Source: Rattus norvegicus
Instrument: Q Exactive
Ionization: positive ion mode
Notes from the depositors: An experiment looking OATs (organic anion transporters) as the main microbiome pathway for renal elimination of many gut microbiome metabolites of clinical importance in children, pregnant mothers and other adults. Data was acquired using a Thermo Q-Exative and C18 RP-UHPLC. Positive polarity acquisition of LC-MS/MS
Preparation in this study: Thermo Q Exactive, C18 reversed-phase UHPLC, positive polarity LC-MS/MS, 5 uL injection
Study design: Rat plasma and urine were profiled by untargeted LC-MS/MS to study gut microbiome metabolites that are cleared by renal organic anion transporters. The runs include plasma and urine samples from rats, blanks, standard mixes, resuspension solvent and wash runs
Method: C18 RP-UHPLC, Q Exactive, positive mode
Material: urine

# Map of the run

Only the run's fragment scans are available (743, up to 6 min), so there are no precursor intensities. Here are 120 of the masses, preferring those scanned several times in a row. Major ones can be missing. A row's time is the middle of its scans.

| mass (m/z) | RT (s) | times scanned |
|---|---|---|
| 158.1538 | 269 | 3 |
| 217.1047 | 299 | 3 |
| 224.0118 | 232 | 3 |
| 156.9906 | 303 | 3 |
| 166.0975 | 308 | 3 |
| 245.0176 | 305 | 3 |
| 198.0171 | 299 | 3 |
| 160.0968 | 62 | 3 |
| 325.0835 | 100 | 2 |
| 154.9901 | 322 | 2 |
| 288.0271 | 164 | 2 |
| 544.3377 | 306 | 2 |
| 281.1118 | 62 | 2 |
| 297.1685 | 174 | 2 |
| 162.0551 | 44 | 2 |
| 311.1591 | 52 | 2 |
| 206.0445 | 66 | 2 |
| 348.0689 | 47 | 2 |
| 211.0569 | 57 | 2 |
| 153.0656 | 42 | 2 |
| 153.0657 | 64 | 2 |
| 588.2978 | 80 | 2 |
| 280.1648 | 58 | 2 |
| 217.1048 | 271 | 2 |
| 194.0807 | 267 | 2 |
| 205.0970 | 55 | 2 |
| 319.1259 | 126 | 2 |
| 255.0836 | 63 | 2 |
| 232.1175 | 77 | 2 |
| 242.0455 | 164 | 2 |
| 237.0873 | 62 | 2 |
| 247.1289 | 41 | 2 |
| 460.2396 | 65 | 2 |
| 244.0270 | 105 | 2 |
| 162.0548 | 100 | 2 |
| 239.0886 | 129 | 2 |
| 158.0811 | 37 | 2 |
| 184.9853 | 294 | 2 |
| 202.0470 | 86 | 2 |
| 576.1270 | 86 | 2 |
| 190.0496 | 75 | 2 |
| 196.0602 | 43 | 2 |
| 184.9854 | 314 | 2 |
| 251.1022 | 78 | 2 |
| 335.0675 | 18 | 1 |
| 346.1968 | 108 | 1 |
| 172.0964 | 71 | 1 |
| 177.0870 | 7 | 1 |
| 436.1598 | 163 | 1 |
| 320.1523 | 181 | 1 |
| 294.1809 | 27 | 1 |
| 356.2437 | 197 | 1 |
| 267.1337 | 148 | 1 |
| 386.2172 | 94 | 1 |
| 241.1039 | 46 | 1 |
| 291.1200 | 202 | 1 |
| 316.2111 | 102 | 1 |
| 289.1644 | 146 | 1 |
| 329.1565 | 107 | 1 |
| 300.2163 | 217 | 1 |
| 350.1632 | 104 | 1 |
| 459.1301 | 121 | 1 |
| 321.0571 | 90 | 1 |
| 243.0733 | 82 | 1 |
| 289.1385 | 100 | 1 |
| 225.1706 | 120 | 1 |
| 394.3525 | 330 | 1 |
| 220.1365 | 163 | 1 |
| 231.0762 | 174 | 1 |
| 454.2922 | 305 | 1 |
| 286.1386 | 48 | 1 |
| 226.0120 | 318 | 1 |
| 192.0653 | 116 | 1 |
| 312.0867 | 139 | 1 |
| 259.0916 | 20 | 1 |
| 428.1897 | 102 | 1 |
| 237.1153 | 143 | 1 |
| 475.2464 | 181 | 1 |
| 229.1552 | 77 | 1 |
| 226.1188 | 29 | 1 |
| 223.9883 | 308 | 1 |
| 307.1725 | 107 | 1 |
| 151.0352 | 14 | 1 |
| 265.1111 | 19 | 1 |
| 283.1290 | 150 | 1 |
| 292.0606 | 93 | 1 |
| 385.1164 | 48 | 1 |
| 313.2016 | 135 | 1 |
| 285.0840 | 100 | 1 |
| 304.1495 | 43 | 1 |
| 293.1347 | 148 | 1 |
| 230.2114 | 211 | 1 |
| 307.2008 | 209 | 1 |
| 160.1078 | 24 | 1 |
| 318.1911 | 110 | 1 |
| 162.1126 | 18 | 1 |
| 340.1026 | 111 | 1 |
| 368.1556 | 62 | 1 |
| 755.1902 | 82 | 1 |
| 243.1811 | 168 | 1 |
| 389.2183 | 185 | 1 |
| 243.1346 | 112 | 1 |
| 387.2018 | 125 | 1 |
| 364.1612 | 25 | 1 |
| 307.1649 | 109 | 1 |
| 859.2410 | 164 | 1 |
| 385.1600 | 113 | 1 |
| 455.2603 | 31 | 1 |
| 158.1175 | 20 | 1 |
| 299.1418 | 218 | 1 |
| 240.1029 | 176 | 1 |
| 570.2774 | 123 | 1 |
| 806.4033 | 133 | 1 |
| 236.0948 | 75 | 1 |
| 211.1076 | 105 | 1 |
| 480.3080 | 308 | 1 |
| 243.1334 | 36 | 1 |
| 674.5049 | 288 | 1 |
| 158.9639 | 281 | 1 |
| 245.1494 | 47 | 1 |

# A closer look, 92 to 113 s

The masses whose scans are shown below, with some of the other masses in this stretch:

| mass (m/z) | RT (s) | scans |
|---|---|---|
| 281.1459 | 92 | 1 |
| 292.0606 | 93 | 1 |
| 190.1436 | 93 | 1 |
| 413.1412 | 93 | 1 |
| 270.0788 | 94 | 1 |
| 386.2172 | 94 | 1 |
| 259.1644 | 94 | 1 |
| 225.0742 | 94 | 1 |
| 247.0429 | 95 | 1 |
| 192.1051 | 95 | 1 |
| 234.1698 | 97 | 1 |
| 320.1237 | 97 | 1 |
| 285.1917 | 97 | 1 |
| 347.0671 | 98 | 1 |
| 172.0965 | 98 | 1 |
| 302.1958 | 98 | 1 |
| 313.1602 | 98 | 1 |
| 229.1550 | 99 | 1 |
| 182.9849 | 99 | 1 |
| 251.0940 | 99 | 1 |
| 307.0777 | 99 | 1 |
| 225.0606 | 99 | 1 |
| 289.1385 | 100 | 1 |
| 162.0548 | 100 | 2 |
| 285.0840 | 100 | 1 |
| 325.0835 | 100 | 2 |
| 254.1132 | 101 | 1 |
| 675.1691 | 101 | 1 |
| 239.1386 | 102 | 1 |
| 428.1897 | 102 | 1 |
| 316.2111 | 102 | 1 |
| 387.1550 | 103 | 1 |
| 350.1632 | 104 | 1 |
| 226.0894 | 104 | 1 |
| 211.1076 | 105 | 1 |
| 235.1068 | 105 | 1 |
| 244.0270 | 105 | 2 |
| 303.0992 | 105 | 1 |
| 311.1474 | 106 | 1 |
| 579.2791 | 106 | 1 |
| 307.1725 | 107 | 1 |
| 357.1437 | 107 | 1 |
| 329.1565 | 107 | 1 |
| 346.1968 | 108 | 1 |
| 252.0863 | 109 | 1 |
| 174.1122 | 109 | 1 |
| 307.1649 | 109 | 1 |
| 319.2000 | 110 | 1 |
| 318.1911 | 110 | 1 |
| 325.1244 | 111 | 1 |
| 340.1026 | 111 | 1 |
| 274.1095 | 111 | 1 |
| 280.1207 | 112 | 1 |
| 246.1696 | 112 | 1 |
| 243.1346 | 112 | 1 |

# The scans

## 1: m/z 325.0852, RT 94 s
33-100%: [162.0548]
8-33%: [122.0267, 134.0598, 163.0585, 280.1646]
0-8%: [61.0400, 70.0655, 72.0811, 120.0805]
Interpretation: C14H17N2O5S+; most likely C14H16N2O5S as [M+H]+. No structure assigned. (p = 0.92).
Assigned peaks:
162.0548: C9H8NO2+
134.0598: C8H8NO+
122.0267: C3H8NO2S+
120.0805: C8H10N+
70.0655: C4H8N+

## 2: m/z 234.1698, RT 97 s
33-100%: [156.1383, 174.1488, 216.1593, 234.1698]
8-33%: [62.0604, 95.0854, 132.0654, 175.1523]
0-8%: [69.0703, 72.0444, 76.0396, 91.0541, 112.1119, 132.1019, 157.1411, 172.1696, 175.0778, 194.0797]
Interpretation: C11H24NO4+; most likely C11H23NO4 as [M+H]+. No structure assigned. (p = 0.94).
Assigned peaks:
234.1698: C11H24NO4+ (precursor)
216.1593: C11H22NO3+
174.1488: C9H20NO2+
156.1383: C9H18NO+
132.0654: C5H10NO3+
112.1119: C7H14N+
95.0854: C7H11+
91.0541: C7H7+
76.0396: C2H6NO2+
62.0604: C2H8NO+

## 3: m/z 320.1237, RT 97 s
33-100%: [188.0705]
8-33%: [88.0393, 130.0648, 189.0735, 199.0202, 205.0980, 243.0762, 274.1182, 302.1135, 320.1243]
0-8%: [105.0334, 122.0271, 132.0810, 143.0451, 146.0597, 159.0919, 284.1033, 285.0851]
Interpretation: [M+H]+ of C15H17N3O5; a weak lead is aspartyltryptophan, NC(CC(=O)O)C(=O)NC(Cc1c[nH]c2ccccc12)C(=O)O or something close to it. (p = 0.53).
Assigned peaks:
320.1243: C15H18N3O5+ (precursor)
302.1135: C15H16N3O4+
284.1033: C15H14N3O3+
274.1182: C14H16N3O3+
243.0762: C13H11N2O3+
205.0980: C11H13N2O2+
188.0705: C11H10NO2+
159.0919: C10H11N2+
146.0597: C9H8NO+
143.0451: C5H7N2O3+
130.0648: C9H8N+
105.0334: C7H5O+
88.0393: C3H6NO2+

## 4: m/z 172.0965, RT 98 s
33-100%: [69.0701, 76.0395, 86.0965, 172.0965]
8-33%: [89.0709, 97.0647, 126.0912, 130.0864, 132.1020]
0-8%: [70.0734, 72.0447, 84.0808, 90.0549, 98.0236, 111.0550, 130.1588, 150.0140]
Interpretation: Composition C8H14NO3+; not identified further. (p = 1.00). Likely class: Carboxylic acids and derivatives.
Assigned peaks:
172.0965: C8H14NO3+ (precursor)
130.0864: C6H12NO2+
126.0912: C7H12NO+
98.0236: C4H4NO2+
97.0647: C6H9O+
90.0549: C3H8NO2+
86.0965: C5H12N+
84.0808: C5H10N+
76.0395: C2H6NO2+
72.0447: C3H6NO+
69.0701: C5H9+

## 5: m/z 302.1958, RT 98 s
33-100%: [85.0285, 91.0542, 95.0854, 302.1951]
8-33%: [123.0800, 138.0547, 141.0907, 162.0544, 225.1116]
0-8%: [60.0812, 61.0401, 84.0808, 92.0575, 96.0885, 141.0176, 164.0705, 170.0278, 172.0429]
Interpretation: Level 3: CAR 8:1;O | C15H27NO5 | [M+H]+.
Assigned peaks:
302.1951: C15H28NO5+ (precursor)
225.1116: C12H17O4+
164.0705: C9H10NO2+
162.0544: C9H8NO2+
141.0907: C8H13O2+
141.0176: C6H5O4+
138.0547: C7H8NO2+
123.0800: C8H11O+
95.0854: C7H11+
91.0542: C7H7+
85.0285: C4H5O2+
84.0808: C5H10N+
60.0812: C3H10N+

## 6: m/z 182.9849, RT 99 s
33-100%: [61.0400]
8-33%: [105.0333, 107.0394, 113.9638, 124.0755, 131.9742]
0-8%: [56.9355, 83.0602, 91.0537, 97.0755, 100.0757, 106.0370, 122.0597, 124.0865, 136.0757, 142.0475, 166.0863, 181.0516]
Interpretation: Reads as inorganic or metal-containing ion. A better scan would help confirm this. (p = 0.78)

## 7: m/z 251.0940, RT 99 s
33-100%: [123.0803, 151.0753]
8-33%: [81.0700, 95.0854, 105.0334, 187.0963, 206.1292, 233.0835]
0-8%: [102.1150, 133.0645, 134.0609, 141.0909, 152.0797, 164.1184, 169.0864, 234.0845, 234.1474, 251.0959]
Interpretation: Mass differences fit H2O to 233.0835. Candidate ion formulas, none certain: C13H16ClN2O+, score 0.62; C10H19O5S+, score 0.29; C12H16N2O2P+, score 0.09. The first would be C13H15ClN2O as [M+H]+. Assuming C13H16ClN2O+: assigned ions: 233.0835 C13H14ClN2+, 133.0645 C9H9O+, 123.0803 C8H11O+, 105.0334 C7H5O+, 95.0854 C7H11+, 81.0700 C6H9+. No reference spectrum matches.

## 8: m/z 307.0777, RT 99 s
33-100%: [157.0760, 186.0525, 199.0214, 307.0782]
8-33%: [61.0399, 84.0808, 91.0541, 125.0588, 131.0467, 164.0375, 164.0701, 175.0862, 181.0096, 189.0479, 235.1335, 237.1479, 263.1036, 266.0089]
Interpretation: Best ion formula, uncertain: C13H16NaO7+. A better scan would help confirm this. (p = 0.60).
Structure candidates for C13H16O7 [M+Na]+, most likely first:
P-cresol glucuronide, Cc1ccc(OC2OC(C(=O)O)C(O)C(O)C2O)cc1 (0.27)
6-(benzyloxy)-3,4,5-trihydroxyoxane-2-carboxylic acid, O=C(O)C1OC(OCc2ccccc2)C(O)C(O)C1O (0.03)
something else (0.70)
Assigned peaks:
307.0782: C13H16NaO7+ (precursor)
199.0214: C6H8NaO6+
186.0525: C8H10O5+•
181.0096: C6H6NaO5+
131.0467: C7H8NaO+
125.0588: C7H9O2+
91.0541: C7H7+

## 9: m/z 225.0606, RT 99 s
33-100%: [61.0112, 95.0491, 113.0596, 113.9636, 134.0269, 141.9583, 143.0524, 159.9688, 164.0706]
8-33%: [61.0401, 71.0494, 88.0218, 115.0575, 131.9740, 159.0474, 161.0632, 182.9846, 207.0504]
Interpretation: Best ion formula, uncertain: C8H17O3S2+. A better scan would help confirm this. (p = 0.74).
Assigned peaks:
207.0504: C8H15O2S2+
161.0632: C7H13O2S+
159.0474: C7H11O2S+
143.0524: C7H11OS+
115.0575: C6H11S+
113.0596: C6H9O2+
95.0491: C6H7O+
71.0494: C4H7O+
61.0112: C2H5S+

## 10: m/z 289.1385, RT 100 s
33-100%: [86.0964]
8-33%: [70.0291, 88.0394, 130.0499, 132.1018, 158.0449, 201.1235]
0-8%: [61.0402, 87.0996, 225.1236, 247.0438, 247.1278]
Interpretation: C12H21N2O6+; most likely C12H20N2O6 as [M+H]+. No structure assigned. (p = 0.99).
Assigned peaks:
247.1278: C10H19N2O5+
201.1235: C9H17N2O3+
158.0449: C6H8NO4+
132.1018: C6H14NO2+
130.0499: C5H8NO3+
88.0394: C3H6NO2+
86.0964: C5H12N+
70.0291: C3H4NO+

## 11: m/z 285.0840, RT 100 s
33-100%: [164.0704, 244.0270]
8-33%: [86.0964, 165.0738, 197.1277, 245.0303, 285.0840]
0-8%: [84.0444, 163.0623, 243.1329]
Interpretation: Composition C13H14N2NaO4+; not identified further. Another ion of the same compound would help confirm this.

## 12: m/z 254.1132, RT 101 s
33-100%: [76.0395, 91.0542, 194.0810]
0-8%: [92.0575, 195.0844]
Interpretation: Precursor ion composition C11H16N3O4+; no structure assigned.
Assigned peaks:
194.0810: C10H12NO3+
91.0542: C7H7+
76.0395: C2H6NO2+

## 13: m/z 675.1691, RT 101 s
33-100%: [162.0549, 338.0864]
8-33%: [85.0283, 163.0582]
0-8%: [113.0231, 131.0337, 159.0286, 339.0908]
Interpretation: Best ion formula, uncertain: C30H31N2O16+. (p = 0.67).
Assigned peaks:
338.0864: C15H16NO8+
162.0549: C9H8NO2+
131.0337: C5H7O4+
113.0231: C5H5O3+
85.0283: C4H5O2+

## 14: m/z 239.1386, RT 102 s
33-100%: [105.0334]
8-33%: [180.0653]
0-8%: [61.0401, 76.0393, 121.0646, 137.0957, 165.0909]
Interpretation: C12H19N2O3+; most likely C12H15NO3 as [M+NH4]+. No structure assigned. (p = 0.86).
Assigned peaks:
180.0653: C9H10NO3+
121.0646: C8H9O+
105.0334: C7H5O+
76.0393: C2H6NO2+

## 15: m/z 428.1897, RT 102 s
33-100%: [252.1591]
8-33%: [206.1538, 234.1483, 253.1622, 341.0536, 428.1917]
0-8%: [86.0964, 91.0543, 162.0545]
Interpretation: Best ion formula, uncertain: C20H30NO9+. (p = 0.53).
Assigned peaks:
428.1917: C20H30NO9+ (precursor)
252.1591: C14H22NO3+
234.1483: C14H20NO2+
206.1538: C13H20NO+
91.0543: C7H7+

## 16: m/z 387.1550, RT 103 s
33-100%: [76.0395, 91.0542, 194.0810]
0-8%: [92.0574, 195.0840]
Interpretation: Composition C20H23N2O6+; not identified further. (p = 0.98).
Assigned peaks:
194.0810: C10H12NO3+
91.0542: C7H7+
76.0395: C2H6NO2+

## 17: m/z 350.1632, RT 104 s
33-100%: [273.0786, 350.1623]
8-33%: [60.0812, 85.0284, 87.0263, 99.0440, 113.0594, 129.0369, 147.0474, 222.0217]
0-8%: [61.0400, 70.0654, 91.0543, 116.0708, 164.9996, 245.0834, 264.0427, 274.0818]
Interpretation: Candidate ion formulas, none certain: C15H28NO6S+, score 0.61. The first would be C15H27NO6S as [M+H]+. Assuming C15H28NO6S+: fragments: 273.0786 C12H17O5S+, 245.0834 C11H17O4S+, 164.9996 C8H5O2S+, 147.0474 C6H11O2S+, 129.0369 C6H9OS+, 116.0708 C5H10NO2+, 113.0594 C6H9O2+, 99.0440 C5H7O2+, 91.0543 C7H7+, 87.0263 C4H7S+, 85.0284 C4H5O2+, 70.0654 C4H8N+, 60.0812 C3H10N+. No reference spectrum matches.

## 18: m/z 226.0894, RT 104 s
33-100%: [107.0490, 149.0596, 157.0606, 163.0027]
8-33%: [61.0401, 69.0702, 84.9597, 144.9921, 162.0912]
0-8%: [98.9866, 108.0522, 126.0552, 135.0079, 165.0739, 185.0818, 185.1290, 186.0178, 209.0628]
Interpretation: C11H16NO2S+; most likely C11H15NO2S as [M+H]+. No structure assigned. (p = 0.86).
Assigned peaks:
209.0628: C11H13O2S+
165.0739: C10H13S+
162.0912: C10H12NO+
149.0596: C9H9O2+
126.0552: C6H8NO2+
107.0490: C7H7O+
69.0702: C5H9+

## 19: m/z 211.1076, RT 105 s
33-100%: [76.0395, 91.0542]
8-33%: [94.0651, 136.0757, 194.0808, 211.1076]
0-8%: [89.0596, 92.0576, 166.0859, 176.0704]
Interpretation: [M+NH4]+ of C10H11NO3, probably Phenylacetylglycine, O=C(O)CNC(=O)Cc1ccccc1. (p = 0.88).
Structure candidates for C10H11NO3 [M+NH4]+, most likely first:
Phenylacetylglycine, O=C(O)CNC(=O)Cc1ccccc1 (0.88)
something else (0.12)
Assigned peaks:
211.1076: C10H15N2O3+ (precursor)
194.0808: C10H12NO3+
136.0757: C8H10NO+ (*NC(=O)Cc1ccccc1)
94.0651: C6H8N+
91.0542: C7H7+ benzyl/tropylium
76.0395: C2H6NO2+

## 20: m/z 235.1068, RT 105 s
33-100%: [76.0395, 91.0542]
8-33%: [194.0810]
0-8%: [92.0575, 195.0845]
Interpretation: Composition C12H15N2O3+; not identified further. (p = 0.98).
Assigned peaks:
194.0810: C10H12NO3+
91.0542: C7H7+
76.0395: C2H6NO2+

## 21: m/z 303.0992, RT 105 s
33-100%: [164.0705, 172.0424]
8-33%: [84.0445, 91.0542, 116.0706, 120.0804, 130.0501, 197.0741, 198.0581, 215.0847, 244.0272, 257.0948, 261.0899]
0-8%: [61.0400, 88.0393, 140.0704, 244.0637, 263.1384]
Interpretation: Mass differences fit CH2O2 to 257.0948. By mass alone: 140.0704 C7H10NO2+, 130.0501 C5H8NO3+, 120.0804 C8H10N+, 116.0706 C5H10NO2+, 91.0542 C7H7+, 88.0393 C3H6NO2+, 84.0445 C4H6NO+. No formula scored well. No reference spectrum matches.

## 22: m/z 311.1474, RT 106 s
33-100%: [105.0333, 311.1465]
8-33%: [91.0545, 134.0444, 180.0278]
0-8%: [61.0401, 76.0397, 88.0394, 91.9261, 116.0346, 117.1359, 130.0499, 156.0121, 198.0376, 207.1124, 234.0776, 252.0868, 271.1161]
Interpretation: By mass alone: 130.0499 C5H8NO3+, 116.0346 C4H6NO3+, 91.0545 C7H7+, 88.0394 C3H6NO2+, 76.0397 C2H6NO2+. No formula scored well. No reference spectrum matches.

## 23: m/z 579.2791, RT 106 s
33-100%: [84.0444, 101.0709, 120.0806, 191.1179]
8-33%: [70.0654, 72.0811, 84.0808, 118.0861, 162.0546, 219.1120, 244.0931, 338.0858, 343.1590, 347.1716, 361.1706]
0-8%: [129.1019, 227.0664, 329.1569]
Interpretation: By mass alone: 129.1019 C6H13N2O+, 120.0806 C8H10N+, 118.0861 C5H12NO2+, 101.0709 C4H9N2O+, 84.0808 C5H10N+, 84.0444 C4H6NO+, 72.0811 C4H10N+, 70.0654 C4H8N+. No formula scored well. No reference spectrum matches.

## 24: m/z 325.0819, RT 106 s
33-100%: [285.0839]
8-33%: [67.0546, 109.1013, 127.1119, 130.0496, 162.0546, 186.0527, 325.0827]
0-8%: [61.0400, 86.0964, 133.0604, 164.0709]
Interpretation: By mass alone: 130.0496 C5H8NO3+, 109.1013 C8H13+, 67.0546 C5H7+. No formula scored well. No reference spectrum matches.

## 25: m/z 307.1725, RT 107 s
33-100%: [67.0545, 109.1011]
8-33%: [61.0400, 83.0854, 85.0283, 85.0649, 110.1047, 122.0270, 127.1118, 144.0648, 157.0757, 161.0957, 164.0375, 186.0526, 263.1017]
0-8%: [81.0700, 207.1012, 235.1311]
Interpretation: By mass alone: 144.0648 C6H10NO3+, 127.1118 C8H15O+, 109.1011 C8H13+, 85.0649 C5H9O+, 85.0283 C4H5O2+, 83.0854 C6H11+, 81.0700 C6H9+, 67.0545 C5H7+. Candidate ion formulas, none certain: C18H27O2S+, score 0.27. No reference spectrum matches.

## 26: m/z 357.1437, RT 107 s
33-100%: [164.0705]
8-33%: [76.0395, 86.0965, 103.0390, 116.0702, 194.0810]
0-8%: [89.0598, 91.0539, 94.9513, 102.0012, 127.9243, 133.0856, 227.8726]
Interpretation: Composition C19H21N2O5+; not identified further. (p = 0.96).
Assigned peaks:
194.0810: C10H12NO3+
164.0705: C9H10NO2+
116.0702: C5H10NO2+
103.0390: C4H7O3+
91.0539: C7H7+
86.0965: C5H12N+
76.0395: C2H6NO2+

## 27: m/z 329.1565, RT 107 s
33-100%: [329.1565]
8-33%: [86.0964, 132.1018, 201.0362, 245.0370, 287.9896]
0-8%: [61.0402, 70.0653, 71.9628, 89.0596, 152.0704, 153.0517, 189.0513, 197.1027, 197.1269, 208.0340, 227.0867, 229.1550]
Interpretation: Best ion formula, uncertain: C12H21N6O5+. The call may need more than this one scan. (p = 0.55).
Assigned peaks:
329.1565: C12H21N6O5+ (precursor)
197.1269: C8H15N5O+•
197.1027: C8H13N4O2+
189.0513: C6H9N2O5+
152.0704: C8H10NO2+
132.1018: C6H14NO2+
89.0596: C4H9O2+
86.0964: C5H12N+
70.0653: C4H8N+

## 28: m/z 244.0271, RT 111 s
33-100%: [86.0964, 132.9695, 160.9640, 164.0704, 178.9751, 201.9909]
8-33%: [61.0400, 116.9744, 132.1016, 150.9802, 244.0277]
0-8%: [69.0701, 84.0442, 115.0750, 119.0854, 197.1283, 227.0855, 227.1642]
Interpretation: Mass differences fit SO3 to 164.0704. By mass alone: 84.0442 C4H6NO+. No formula scored well. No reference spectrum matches.

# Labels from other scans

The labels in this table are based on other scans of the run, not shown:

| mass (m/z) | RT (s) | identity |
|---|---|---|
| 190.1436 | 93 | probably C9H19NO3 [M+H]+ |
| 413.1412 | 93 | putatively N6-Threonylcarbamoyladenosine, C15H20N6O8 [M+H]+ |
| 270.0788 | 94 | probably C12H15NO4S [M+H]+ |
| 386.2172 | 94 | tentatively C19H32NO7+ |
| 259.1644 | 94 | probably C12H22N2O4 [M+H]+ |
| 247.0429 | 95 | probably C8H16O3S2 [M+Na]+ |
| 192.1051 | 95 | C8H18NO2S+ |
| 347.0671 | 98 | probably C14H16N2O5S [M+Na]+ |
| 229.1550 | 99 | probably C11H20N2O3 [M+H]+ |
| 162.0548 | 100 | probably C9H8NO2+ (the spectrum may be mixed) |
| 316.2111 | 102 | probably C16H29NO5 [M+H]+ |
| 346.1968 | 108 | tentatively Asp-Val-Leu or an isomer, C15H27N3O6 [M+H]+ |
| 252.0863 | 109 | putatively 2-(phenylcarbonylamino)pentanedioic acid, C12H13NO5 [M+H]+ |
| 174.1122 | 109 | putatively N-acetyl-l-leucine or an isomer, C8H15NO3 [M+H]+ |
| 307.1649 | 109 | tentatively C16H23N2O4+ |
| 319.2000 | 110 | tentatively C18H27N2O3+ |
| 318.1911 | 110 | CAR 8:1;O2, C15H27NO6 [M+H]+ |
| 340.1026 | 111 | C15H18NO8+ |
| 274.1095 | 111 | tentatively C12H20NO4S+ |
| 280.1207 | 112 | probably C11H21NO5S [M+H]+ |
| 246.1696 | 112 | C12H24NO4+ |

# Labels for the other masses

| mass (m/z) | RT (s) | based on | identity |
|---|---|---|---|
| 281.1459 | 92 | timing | probably [M+Na]+ of the molecule that gives 259.1644 (C12H22N2O4) |
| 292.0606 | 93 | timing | probably [M+Na]+ of the molecule that gives 270.0788 (C12H15NO4S) |
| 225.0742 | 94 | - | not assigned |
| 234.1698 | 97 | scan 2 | probably C11H23NO4 [M+H]+ |
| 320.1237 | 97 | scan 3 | tentatively aspartyltryptophan or an isomer, C15H17N3O5 [M+H]+ |
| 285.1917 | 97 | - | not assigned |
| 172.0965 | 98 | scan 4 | C8H14NO3+ |
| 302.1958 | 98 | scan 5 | CAR 8:1;O, C15H27NO5 [M+H]+ |
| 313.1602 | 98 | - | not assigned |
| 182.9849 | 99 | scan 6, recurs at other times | probably an inorganic or metal-containing ion (perhaps background, or a peak's tail) |
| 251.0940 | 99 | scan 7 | not assigned |
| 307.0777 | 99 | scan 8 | tentatively C13H16NaO7+ |
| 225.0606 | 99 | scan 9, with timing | probably [M+H]+ of the molecule that gives 247.0429 (C8H16O3S2) |
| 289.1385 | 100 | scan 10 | probably C12H20N2O6 [M+H]+ |
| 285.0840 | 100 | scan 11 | probably C13H14N2NaO4+ |
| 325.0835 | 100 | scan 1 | probably C14H16N2O5S [M+H]+ |
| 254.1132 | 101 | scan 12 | C11H16N3O4+ |
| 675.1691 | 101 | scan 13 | tentatively C30H31N2O16+ |
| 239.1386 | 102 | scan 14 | probably C12H15NO3 [M+NH4]+ |
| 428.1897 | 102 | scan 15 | tentatively C20H30NO9+ |
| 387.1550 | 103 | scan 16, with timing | probably [2M+H]+ of the molecule that gives 211.1076 (likely Phenylacetylglycine) |
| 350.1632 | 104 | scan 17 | not assigned |
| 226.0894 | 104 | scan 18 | probably C11H15NO2S [M+H]+ |
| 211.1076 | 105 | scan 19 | likely Phenylacetylglycine, C10H11NO3 [M+NH4]+ |
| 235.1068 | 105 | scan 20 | C12H15N2O3+ |
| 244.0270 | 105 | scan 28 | not assigned |
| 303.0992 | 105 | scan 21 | not assigned |
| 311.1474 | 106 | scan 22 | not assigned |
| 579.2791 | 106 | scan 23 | not assigned |
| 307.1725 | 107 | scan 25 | not assigned |
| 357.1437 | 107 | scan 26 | C19H21N2O5+ |
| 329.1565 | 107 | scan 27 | tentatively C12H21N6O5+ |
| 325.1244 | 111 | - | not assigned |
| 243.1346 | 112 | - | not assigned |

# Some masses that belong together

- At 94 s, 2 masses probably come from one molecule, C12H15NO4S: 270.0788 [M+H]+ and 292.0606 [M+Na]+.
- At 94 s, 2 masses probably come from one molecule, C12H22N2O4: 259.1644 [M+H]+ and 281.1459 [M+Na]+.
- At 95 s, 2 masses probably come from one molecule, C8H16O3S2: 247.0429 [M+Na]+ and 225.0606 [M+H]+.
- At 105 s, 2 masses probably come from one molecule, likely Phenylacetylglycine (C10H11NO3): 211.1076 [M+NH4]+ and 387.1550 [2M+H]+.